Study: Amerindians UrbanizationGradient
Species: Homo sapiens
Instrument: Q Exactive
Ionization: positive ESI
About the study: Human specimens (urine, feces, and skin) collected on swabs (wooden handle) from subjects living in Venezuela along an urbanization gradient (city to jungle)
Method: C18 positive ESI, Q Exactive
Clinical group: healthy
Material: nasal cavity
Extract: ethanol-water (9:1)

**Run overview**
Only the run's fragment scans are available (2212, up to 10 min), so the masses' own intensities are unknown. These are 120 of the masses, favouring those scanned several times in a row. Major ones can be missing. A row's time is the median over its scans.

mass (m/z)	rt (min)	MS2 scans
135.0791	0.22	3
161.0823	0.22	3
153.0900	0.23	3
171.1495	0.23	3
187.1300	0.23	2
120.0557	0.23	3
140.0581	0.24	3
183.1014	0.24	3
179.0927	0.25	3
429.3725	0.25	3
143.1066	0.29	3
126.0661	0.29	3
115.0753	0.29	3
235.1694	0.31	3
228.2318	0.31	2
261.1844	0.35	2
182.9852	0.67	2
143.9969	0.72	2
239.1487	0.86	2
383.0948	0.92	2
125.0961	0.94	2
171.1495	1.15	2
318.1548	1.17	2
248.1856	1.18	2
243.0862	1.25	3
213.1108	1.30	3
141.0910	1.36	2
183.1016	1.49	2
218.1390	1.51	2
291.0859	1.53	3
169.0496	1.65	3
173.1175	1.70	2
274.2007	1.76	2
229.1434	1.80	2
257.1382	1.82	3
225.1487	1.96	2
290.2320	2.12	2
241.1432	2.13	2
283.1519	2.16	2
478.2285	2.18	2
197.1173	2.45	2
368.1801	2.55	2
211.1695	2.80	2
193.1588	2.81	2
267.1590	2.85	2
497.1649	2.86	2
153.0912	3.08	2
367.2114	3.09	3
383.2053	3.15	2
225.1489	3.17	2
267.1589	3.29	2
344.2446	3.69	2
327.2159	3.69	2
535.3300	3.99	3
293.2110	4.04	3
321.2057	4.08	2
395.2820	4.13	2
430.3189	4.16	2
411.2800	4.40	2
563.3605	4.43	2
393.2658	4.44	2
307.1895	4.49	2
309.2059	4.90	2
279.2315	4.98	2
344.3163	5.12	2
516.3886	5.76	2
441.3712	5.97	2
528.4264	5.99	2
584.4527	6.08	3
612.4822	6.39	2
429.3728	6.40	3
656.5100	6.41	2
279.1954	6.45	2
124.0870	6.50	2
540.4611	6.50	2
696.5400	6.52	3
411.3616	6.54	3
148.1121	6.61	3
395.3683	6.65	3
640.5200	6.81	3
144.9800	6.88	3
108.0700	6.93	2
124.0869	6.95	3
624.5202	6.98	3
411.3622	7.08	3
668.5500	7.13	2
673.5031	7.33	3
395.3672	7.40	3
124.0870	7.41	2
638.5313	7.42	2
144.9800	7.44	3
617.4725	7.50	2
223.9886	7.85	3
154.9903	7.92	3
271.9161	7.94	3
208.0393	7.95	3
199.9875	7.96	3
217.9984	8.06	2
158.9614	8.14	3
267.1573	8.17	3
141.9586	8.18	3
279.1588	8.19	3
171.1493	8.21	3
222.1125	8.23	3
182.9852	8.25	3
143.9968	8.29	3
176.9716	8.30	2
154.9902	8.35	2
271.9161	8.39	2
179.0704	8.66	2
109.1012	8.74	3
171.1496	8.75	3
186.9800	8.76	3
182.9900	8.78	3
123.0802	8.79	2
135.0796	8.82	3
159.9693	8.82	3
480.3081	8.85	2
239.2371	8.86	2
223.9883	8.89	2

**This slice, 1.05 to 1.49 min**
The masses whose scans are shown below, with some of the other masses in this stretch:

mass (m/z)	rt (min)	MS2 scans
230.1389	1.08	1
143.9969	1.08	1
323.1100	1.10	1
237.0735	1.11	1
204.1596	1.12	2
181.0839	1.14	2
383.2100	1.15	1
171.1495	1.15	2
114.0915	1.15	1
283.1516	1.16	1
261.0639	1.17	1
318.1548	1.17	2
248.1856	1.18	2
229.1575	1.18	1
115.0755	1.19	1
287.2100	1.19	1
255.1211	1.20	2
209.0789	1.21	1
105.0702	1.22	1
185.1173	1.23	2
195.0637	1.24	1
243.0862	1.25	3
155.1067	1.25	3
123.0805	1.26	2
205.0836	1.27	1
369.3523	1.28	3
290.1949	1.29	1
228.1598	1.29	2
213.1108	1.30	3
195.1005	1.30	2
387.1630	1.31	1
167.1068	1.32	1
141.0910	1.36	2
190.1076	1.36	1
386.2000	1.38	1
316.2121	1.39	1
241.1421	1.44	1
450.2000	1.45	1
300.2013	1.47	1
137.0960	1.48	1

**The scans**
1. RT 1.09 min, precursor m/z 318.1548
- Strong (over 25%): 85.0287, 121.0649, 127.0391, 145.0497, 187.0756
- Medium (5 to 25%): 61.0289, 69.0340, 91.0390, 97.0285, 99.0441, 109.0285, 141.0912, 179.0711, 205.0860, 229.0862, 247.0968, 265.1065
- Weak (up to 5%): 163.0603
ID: Assigned product ions: 145.0497 C6H9O4+, 121.0649 C8H9O+, 85.0287 C4H5O2+. [M+NH4]+ of Salidroside (C14H20O7); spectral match. C(COC1OC(CO)C(O)C(O)C1O)c1ccc(O)cc1 Could also be 2-[4-(2-hydroxyethyl)phenoxy]-6-(hydroxymethyl)oxane-3,4,5-triol (OCCc1ccc(OC2OC(CO)C(O)C(O)C2O)cc1). Compound class: Organic oxygen compounds / Organooxygen compounds.

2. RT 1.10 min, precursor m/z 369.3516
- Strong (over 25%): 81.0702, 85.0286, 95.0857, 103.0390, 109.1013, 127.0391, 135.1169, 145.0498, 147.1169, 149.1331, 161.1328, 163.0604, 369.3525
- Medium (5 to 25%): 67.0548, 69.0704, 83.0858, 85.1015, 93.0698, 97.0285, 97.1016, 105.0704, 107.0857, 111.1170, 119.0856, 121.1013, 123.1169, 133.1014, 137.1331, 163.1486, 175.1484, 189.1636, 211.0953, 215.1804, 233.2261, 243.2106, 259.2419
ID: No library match. Formula: undetermined. Fragments with one fitting formula: 161.1328 C12H17+, 147.1169 C11H15+, 109.1013 C8H13+, 103.0390 C4H7O3+, 95.0857 C7H11+.

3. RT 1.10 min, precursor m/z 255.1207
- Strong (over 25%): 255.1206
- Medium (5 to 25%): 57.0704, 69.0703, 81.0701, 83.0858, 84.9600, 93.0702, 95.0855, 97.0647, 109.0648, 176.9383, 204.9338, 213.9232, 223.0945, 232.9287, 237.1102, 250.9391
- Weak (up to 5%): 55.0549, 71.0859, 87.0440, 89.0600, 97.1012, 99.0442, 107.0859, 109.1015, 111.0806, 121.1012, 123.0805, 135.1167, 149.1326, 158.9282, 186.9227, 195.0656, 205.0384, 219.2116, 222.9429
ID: Fragment formulas: 237.1102 C11H18NaO4+, 223.0945 C10H16NaO4+, 109.0648 C7H9O+, 97.0647 C6H9O+, 83.0858 C6H11+, 81.0701 C6H9+. Best ion formula, uncertain: C11H20NaO5+.

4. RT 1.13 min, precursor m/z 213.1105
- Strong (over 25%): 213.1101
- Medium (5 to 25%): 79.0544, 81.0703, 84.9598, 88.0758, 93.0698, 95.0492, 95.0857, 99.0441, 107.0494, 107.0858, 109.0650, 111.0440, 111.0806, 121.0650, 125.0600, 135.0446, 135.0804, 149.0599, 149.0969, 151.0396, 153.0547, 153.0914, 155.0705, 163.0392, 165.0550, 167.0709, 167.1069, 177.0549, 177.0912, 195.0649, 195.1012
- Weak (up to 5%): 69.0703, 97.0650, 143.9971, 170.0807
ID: Best ion formula, uncertain: C9H18NaO4+. The call may need more than this one scan.

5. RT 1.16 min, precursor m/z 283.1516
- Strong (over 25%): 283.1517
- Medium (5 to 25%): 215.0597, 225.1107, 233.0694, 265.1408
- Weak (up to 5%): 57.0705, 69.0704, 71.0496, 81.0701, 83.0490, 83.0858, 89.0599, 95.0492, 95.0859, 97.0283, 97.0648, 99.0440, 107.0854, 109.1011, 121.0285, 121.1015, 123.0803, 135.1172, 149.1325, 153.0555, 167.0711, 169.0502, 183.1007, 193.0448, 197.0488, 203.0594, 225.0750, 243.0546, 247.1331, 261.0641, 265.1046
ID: Peaks explained: 265.1408 C13H22NaO4+, 225.1107 C10H18NaO4+, 121.0285 C7H5O2+. Ion C13H24NaO5+, likely [M+Na]+ of C13H24O5; structure open.

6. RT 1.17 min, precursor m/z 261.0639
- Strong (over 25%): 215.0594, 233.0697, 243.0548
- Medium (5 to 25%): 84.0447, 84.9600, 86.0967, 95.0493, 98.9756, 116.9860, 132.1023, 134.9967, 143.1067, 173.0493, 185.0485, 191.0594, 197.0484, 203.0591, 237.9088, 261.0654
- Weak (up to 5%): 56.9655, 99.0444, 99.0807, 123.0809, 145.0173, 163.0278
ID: Likely metal adduct ion.

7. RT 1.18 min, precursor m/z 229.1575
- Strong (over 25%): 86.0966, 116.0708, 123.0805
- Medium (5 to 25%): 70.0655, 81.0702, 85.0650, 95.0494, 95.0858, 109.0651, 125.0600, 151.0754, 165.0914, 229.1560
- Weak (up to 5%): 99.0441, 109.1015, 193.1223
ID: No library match. Formula: undetermined. Fragments with one fitting formula: 109.0651 C7H9O+, 95.0858 C7H11+, 95.0494 C6H7O+, 85.0650 C5H9O+, 81.0702 C6H9+.

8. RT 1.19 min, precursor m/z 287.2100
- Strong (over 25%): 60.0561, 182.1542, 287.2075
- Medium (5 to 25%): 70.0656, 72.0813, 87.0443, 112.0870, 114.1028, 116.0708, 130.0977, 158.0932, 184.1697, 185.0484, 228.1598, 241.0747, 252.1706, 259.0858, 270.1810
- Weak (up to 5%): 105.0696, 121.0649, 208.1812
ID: Peaks explained: 228.1598 C12H22NO3+, 184.1697 C11H22NO+, 182.1542 C11H20NO+, 130.0977 C5H12N3O+, 87.0443 C4H7O2+, 70.0656 C4H8N+. Ion C13H27N4O3+, likely [M+H]+ of C13H26N4O3; structure open.

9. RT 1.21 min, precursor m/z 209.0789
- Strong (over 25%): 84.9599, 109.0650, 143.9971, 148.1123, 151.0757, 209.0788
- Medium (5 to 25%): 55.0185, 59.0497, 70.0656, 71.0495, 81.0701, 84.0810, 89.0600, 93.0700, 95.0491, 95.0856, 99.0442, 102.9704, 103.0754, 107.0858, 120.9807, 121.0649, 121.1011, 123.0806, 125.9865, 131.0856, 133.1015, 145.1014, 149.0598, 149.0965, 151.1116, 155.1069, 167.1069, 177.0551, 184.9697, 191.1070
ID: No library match. Formula: undetermined. Fragments with one fitting formula: 109.0650 C7H9O+, 107.0858 C8H11+, 70.0656 C4H8N+, 59.0497 C3H7O+, 55.0185 C3H3O+.

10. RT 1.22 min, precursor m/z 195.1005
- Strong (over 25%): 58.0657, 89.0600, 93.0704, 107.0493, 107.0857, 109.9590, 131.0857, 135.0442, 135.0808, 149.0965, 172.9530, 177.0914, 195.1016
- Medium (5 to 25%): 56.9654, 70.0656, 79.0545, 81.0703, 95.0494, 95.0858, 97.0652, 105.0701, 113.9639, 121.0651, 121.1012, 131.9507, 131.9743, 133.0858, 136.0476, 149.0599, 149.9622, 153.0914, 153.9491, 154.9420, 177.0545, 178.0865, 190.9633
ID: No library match. Formula: undetermined. Precursor loses C2H6O to 149.0599, CH2O2 + H2O to 131.0857. Fragments with one fitting formula: 149.0965 C10H13O+, 135.0808 C9H11O+, 107.0857 C8H11+, 89.0600 C4H9O2+, 58.0657 C3H8N+.

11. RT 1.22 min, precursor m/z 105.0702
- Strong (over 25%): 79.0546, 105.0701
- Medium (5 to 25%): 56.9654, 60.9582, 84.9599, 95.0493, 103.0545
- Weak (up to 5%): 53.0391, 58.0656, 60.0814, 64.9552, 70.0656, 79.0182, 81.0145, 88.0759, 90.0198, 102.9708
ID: Assigned product ions: 79.0546 C6H7+, 53.0391 C4H5+. Composition C8H9+; not identified further.

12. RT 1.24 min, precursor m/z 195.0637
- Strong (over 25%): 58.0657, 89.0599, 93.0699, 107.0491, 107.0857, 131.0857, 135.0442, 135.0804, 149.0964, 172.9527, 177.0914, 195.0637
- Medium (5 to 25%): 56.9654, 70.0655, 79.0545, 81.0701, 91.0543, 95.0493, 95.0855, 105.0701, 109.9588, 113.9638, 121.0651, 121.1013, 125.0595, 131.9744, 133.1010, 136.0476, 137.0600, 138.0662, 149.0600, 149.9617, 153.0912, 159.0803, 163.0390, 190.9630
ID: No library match. Formula: undetermined. Fragments with one fitting formula: 121.0651 C8H9O+, 107.0857 C8H11+, 93.0699 C7H9+, 89.0599 C4H9O2+, 58.0657 C3H8N+.

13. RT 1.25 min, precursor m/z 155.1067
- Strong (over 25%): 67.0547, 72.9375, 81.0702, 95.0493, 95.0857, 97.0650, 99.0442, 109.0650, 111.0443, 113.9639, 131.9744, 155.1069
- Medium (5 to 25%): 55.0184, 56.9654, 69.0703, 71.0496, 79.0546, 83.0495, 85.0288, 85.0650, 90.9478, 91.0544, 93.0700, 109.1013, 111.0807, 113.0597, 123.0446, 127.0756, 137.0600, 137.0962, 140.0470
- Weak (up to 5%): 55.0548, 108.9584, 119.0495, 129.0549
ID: Assigned ions: 97.0650 C6H9O+, 95.0493 C6H7O+, 67.0547 C5H7+. Ion C9H15O2+, likely [M+H]+ of C9H14O2; structure open.

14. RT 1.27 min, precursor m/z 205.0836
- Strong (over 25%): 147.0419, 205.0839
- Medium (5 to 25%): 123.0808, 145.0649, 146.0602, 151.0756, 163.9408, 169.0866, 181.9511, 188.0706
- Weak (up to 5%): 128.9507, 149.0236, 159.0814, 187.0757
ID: Assigned product ions: 169.0866 C9H13O3+, 151.0756 C9H11O2+, 147.0419 C7H8NaO2+, 145.0649 C10H9O+. Best ion formula, uncertain: C10H14NaO3+.

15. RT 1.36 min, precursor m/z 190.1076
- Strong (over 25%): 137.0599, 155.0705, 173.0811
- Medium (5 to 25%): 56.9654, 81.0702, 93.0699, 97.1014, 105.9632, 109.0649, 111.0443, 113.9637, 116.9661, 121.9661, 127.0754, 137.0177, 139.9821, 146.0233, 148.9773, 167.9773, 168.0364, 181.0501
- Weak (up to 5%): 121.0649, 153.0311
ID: Assigned ions: 173.0811 C8H13O4+, 155.0705 C8H11O3+, 137.0599 C8H9O2+, 127.0754 C7H11O2+, 109.0649 C7H9O+, 81.0702 C6H9+. Ion C8H16NO4+, likely [M+NH4]+ of C8H12O4; structure open.

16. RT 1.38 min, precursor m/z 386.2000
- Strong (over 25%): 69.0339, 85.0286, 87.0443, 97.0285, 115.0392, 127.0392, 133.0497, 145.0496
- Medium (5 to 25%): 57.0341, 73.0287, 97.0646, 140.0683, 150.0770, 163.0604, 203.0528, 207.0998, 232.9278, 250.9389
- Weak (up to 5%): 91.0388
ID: Peaks explained: 145.0496 C6H9O4+, 133.0497 C5H9O4+, 115.0392 C5H7O3+, 85.0286 C4H5O2+. Ion C15H32NO10+, likely [M+NH4]+ of C15H28O10; structure open.
Ranked candidates for C15H28O10 [M+NH4]+:
  CCCCOC1OC(COC2OCC(O)C(O)C2O)C(O)C(O)C1O (in silico) 0.07
  CCC(C)OC1OC(COC2OCC(O)C(O)C2O)C(O)C(O)C1O (in silico) 0.05
  CC(C)COC1OC(COC2OCC(O)C(O)C2O)C(O)C(O)C1O (in silico) 0.04
  none of these 0.84

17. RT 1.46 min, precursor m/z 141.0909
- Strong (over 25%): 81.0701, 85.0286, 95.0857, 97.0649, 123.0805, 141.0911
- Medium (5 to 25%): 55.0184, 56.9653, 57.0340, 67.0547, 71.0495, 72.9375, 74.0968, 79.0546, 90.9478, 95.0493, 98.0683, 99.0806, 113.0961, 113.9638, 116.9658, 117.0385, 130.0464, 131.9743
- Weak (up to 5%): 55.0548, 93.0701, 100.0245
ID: Assigned ions: 97.0649 C6H9O+, 81.0701 C6H9+. Composition C8H13O2+; not identified further.

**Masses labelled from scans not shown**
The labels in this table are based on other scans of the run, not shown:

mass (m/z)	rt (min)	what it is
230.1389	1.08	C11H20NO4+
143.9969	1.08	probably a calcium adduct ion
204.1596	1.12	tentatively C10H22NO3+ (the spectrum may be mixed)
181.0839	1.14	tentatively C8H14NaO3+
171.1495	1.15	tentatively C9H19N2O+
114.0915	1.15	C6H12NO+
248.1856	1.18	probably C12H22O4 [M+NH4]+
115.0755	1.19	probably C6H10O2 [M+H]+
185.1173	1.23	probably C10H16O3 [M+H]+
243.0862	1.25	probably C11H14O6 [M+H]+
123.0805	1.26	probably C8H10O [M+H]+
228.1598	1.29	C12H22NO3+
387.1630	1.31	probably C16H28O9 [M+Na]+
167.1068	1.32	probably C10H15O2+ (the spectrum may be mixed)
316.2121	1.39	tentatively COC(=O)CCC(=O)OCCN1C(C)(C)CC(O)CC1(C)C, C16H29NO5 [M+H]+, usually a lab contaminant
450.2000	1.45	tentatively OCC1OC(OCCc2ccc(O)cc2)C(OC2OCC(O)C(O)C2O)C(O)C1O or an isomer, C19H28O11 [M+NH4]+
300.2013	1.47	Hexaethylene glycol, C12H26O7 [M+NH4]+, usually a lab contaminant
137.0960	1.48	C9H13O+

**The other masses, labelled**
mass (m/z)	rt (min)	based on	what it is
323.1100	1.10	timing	probably [M+Na]+ of the molecule that gives 318.1548 (putatively Salidroside or an isomer)
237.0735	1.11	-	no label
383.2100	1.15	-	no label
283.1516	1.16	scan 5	probably C13H24O5 [M+Na]+
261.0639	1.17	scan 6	probably a metal adduct ion
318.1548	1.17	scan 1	putatively Salidroside or an isomer, C14H20O7 [M+NH4]+
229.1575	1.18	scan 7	no label
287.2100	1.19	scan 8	probably C13H26N4O3 [M+H]+
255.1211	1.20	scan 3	tentatively C11H20NaO5+
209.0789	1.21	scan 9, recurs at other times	no label (perhaps background, or a peak's tail)
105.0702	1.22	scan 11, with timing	probably [M+H-H2O]+ of the molecule that gives 123.0805 (C8H10O)
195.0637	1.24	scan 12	no label
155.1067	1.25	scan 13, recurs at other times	probably C9H14O2 [M+H]+ (perhaps background, or a peak's tail)
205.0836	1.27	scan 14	tentatively C10H14NaO3+
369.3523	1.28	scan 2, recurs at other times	no label (perhaps background, or a peak's tail)
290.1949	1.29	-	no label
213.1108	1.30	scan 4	tentatively C9H18NaO4+
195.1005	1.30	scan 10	no label
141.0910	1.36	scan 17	C8H13O2+
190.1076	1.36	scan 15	probably C8H12O4 [M+NH4]+
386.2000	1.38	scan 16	probably C15H28O10 [M+NH4]+
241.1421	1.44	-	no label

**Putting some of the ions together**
- At 1.17 min, 2 masses probably come from one molecule, putatively Salidroside or an isomer (C14H20O7): 318.1548 [M+NH4]+ and 323.1100 [M+Na]+.
- At 1.26 min, 2 masses probably come from one molecule, C8H10O: 123.0805 [M+H]+ and 105.0702 [M+H-H2O]+.